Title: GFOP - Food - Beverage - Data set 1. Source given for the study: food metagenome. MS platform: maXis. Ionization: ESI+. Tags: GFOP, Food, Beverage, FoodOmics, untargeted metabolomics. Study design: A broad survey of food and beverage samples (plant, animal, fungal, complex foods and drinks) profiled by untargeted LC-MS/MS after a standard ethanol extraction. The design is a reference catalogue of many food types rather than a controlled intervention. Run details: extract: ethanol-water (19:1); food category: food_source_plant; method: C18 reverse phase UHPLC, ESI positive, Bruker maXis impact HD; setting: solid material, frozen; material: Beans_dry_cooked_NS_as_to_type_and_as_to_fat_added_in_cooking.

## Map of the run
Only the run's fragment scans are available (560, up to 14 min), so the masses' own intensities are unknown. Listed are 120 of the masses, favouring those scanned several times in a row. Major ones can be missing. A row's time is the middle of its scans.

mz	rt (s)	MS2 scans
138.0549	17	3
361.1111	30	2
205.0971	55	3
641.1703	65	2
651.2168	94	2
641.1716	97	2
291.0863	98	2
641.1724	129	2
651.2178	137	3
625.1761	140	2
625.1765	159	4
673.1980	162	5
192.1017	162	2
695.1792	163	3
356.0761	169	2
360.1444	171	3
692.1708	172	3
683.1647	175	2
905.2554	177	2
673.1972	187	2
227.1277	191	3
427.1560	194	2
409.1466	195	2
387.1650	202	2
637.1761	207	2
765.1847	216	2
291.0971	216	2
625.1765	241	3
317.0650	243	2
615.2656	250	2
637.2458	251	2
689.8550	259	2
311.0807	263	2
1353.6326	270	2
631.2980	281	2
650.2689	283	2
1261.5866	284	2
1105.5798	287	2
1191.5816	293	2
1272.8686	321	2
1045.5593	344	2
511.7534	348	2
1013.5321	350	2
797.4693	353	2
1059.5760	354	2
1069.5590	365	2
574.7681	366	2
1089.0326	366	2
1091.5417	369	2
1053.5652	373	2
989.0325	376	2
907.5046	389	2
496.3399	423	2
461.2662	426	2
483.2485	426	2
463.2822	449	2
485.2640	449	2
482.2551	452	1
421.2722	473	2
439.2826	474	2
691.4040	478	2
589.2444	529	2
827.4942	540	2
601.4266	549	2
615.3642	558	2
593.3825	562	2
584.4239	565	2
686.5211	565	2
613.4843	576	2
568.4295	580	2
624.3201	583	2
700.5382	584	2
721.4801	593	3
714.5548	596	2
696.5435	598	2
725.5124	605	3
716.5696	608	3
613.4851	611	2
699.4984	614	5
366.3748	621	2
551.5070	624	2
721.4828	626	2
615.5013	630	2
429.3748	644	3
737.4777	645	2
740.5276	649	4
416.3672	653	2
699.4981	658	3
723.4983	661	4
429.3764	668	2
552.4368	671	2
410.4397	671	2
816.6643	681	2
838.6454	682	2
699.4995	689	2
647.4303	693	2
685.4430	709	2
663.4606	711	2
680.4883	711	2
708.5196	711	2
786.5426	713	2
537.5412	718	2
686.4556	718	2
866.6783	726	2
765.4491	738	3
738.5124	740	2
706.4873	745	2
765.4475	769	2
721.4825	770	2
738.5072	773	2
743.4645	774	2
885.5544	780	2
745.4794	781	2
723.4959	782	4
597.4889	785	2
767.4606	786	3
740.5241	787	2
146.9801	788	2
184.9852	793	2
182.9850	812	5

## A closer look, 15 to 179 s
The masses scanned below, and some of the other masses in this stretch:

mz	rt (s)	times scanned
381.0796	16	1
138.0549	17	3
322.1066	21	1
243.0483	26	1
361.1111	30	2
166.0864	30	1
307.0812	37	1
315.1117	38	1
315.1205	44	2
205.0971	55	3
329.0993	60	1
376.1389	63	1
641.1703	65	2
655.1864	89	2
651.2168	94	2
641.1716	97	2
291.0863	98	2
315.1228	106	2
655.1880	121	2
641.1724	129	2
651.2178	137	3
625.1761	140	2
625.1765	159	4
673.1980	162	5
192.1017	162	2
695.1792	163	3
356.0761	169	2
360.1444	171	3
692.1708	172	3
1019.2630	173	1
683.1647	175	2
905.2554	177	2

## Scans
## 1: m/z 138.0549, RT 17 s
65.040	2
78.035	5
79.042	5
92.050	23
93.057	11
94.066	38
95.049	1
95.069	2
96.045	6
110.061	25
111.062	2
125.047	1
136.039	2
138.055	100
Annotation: Fragment formulas: 110.061 C6H8NO+, 94.066 C6H8N+, 92.050 C6H6N+. Composition C7H8NO2+; not identified further.

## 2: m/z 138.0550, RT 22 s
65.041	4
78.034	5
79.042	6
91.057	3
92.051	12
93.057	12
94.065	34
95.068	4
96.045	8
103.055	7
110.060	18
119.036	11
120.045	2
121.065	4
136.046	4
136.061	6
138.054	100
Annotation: Assigned ions: 120.045 C7H6NO+, 110.060 C6H8NO+, 96.045 C5H6NO+, 94.065 C6H8N+, 78.034 C5H4N+. Composition C7H8NO2+; not identified further.

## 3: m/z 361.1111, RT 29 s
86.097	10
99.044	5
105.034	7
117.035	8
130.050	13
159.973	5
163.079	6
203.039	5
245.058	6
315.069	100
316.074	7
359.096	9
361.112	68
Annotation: Precursor loses C2H6O to 315.069. Best ion formula, uncertain: C15H21O10+. The call may need more than this one scan.
Possible structures for C15H20O10 [M+H]+ (probability):
  COc1cc(C(=O)OCC2OC(O)C(O)C(O)C2O)cc(OC)c1O (0.28)
  not listed (0.72)

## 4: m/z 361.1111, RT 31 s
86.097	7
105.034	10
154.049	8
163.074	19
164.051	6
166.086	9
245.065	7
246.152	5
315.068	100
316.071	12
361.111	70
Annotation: Precursor loses C2H6O to 315.068. Small ions: 86.097 C5H12N+. No formula scored well. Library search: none.

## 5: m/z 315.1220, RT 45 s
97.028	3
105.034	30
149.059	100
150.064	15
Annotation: Fragments: 149.059 C9H9O2+, 105.034 C7H5O+. [M+H]+ of C18H18O5; best candidate, uncertain: Diethylene glycol dibenzoate, O=C(OCCOCCOC(=O)c1ccccc1)c1ccccc1.
Possible structures for C18H18O5 [M+H]+ (probability):
  Diethylene glycol dibenzoate, O=C(OCCOCCOC(=O)c1ccccc1)c1ccccc1 (0.69)
  not listed (0.31)

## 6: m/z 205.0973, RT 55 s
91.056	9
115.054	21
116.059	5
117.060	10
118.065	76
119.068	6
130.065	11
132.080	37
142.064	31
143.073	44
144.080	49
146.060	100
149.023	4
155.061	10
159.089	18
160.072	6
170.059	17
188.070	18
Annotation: Fragments: 146.060 C9H8NO+, 144.080 C10H10N+, 142.064 C10H8N+, 132.080 C9H10N+, 118.065 C8H8N+, 115.054 C9H7+. Putatively Tryptophan (C11H12N2O2, [M+H]+): NC(Cc1c[nH]c2ccccc12)C(=O)O

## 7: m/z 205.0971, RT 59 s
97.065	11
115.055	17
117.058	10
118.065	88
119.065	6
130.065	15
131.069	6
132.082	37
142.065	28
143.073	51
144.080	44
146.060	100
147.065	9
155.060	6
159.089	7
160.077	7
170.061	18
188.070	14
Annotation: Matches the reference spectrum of Tryptophan. Formula C11H12N2O2, ion [M+H]+, structure NC(Cc1c[nH]c2ccccc12)C(=O)O.

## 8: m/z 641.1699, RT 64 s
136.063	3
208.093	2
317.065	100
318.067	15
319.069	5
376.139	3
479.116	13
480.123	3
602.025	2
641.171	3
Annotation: Assigned product ions: 479.116 C22H23O12+, 317.065 C16H13O7+. Composition C28H33O17+; not identified further.

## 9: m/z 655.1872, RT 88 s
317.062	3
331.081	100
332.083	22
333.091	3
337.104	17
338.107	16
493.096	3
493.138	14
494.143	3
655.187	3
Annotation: Composition C29H35O17+; not identified further.

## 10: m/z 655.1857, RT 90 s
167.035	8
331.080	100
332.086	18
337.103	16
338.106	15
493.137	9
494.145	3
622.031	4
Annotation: Composition C29H35O17+; not identified further.

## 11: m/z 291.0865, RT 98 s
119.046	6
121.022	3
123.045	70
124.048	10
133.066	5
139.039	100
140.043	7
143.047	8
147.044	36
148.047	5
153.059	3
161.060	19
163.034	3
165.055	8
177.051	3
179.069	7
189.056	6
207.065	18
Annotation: Fragment formulas: 207.065 C11H11O4+, 165.055 C9H9O3+, 161.060 C10H9O2+, 147.044 C9H7O2+, 139.039 C7H7O3+, 123.045 C7H7O2+. [M+H]+ of epicatechin (C15H14O6); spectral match. C1c2c(O)cc(O)cc2OC(c2ccc(O)c(O)c2)C1O Could also be 3`,4,4`,5,7-Pentahydroxyflavan (Oc1cc(O)c2c(c1)OC(c1ccc(O)c(O)c1)CC2O).

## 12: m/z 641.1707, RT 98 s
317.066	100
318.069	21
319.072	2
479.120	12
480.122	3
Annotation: Fragments: 479.120 C22H23O12+, 317.066 C16H13O7+. Composition C28H33O17+; not identified further. Likely class: Flavonoids.

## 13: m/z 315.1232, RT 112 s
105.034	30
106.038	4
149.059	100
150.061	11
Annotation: [M+H]+ of C18H18O5; best candidate, uncertain: Diethylene glycol dibenzoate, O=C(OCCOCCOC(=O)c1ccccc1)c1ccccc1.
Possible structures for C18H18O5 [M+H]+ (probability):
  Diethylene glycol dibenzoate, O=C(OCCOCCOC(=O)c1ccccc1)c1ccccc1 (0.69)
  not listed (0.31)

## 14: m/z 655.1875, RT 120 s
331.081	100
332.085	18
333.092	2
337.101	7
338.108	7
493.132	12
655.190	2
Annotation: Assigned product ions: 493.132 C23H25O12+, 331.081 C17H15O7+. Composition C29H35O17+; not identified further.

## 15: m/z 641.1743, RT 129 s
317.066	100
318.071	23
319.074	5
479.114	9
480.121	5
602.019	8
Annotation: Composition C28H33O17+; not identified further.

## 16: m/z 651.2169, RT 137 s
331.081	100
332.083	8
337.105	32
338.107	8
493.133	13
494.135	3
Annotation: Best ion formula, uncertain: C36H36NaO10+. A better scan would help confirm this.

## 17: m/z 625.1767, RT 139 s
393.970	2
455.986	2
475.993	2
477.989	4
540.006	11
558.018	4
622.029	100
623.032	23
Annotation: Composition C28H33O16+; not identified further. Some main peaks are unassigned, so the spectrum may be mixed.

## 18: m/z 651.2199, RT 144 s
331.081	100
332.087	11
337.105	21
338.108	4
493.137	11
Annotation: Best ion formula, uncertain: C36H36NaO10+. A better scan would help confirm this.

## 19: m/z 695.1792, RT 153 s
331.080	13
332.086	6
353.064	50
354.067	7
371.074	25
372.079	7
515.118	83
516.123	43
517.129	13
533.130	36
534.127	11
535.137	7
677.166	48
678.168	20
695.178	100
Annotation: Precursor loses H2O to 677.166, C6H12O6 to 515.118, C12H20O10 to 371.074. Fragments: 677.166 C29H34NaO17+, 517.129 C23H26NaO12+. Best ion formula, uncertain: C29H36NaO18+.

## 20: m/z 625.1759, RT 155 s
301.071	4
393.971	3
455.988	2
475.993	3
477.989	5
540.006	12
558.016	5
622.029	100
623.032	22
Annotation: Composition C28H33O16+; not identified further. Some main peaks are unassigned, so the spectrum may be mixed.

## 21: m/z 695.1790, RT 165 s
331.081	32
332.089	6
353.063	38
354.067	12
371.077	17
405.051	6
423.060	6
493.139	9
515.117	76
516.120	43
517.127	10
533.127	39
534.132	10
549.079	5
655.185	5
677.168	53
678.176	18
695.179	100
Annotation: Precursor loses H2O to 677.168, C6H10O5 to 533.127, C6H12O6 to 515.117. Best ion formula, uncertain: C29H36NaO18+.

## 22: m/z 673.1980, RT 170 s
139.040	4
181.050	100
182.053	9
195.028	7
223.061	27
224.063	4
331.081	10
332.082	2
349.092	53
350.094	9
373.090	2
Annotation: Fragment formulas: 349.092 C17H17O8+, 181.050 C9H9O4+. Composition C29H37O18+; not identified further.

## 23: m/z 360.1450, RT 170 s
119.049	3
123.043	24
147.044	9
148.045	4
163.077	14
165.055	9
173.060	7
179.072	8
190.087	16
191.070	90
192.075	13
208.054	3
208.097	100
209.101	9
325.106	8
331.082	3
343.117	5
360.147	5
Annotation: Fragment formulas: 208.097 C11H14NO3+, 191.070 C11H11O3+. Likely formula C19H21NO6 ([M+H]+, ion C19H22NO6+).
Possible structures for C19H21NO6 [M+H]+ (probability):
  Oc1ccc(C2Oc3cc(O)c(C4CCCN4)c(O)c3CC2O)cc1O (in silico) (0.12)
  Oc1ccc(C2Oc3c(c(O)cc(O)c3C3CCCN3)CC2O)cc1O (in silico) (0.03)
  not listed (0.85)

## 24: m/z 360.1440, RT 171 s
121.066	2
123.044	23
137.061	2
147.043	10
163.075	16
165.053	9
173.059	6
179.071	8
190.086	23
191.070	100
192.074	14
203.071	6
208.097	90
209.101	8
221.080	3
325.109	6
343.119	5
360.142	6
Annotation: Fragments: 208.097 C11H14NO3+, 191.070 C11H11O3+, 190.086 C11H12NO2+. Likely formula C19H21NO6 ([M+H]+, ion C19H22NO6+). Likely class: Flavonoids.
Possible structures for C19H21NO6 [M+H]+ (probability):
  Oc1ccc(C2Oc3cc(O)c(C4CCCN4)c(O)c3CC2O)cc1O (in silico) (0.12)
  Oc1ccc(C2Oc3c(c(O)cc(O)c3C3CCCN3)CC2O)cc1O (in silico) (0.03)
  not listed (0.85)

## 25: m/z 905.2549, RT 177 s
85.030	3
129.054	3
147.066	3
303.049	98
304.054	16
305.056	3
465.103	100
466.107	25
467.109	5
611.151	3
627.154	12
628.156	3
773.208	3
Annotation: Assigned product ions: 627.154 C27H31O17+, 465.103 C21H21O12+, 303.049 C15H11O7+. Likely formula C38H48O25 ([M+H]+, ion C38H49O25+). Likely class: Flavonoids.

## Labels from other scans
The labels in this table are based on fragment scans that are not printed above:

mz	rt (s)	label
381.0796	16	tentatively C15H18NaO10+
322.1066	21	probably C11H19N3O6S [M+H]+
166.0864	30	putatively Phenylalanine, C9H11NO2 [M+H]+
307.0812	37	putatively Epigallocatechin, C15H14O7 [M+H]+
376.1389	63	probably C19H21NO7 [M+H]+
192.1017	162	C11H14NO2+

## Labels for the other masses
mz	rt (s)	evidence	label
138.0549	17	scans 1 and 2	C7H8NO2+
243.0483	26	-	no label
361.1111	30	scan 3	tentatively C15H21O10+
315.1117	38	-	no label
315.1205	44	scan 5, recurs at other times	tentatively Diethylene glycol dibenzoate, C18H18O5 [M+H]+, usually a lab contaminant (perhaps background, or a peak's tail)
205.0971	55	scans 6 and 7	putatively Tryptophan, C11H12N2O2 [M+H]+
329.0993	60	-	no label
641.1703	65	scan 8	C28H33O17+
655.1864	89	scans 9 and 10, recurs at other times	C29H35O17+ (perhaps background, or a peak's tail)
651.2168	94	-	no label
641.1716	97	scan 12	C28H33O17+
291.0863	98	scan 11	putatively epicatechin or an isomer, C15H14O6 [M+H]+
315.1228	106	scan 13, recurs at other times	tentatively Diethylene glycol dibenzoate, C18H18O5 [M+H]+, usually a lab contaminant (perhaps background, or a peak's tail)
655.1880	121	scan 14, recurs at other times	C29H35O17+ (perhaps background, or a peak's tail)
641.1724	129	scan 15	C28H33O17+
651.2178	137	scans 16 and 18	tentatively C36H36NaO10+
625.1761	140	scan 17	probably C28H33O16+ (the spectrum may be mixed)
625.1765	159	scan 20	probably C28H33O16+ (the spectrum may be mixed)
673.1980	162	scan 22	C29H37O18+
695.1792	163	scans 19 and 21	tentatively C29H36NaO18+
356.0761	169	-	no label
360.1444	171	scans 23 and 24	probably C19H21NO6 [M+H]+
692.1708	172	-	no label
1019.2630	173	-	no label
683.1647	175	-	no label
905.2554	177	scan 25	probably C38H48O25 [M+H]+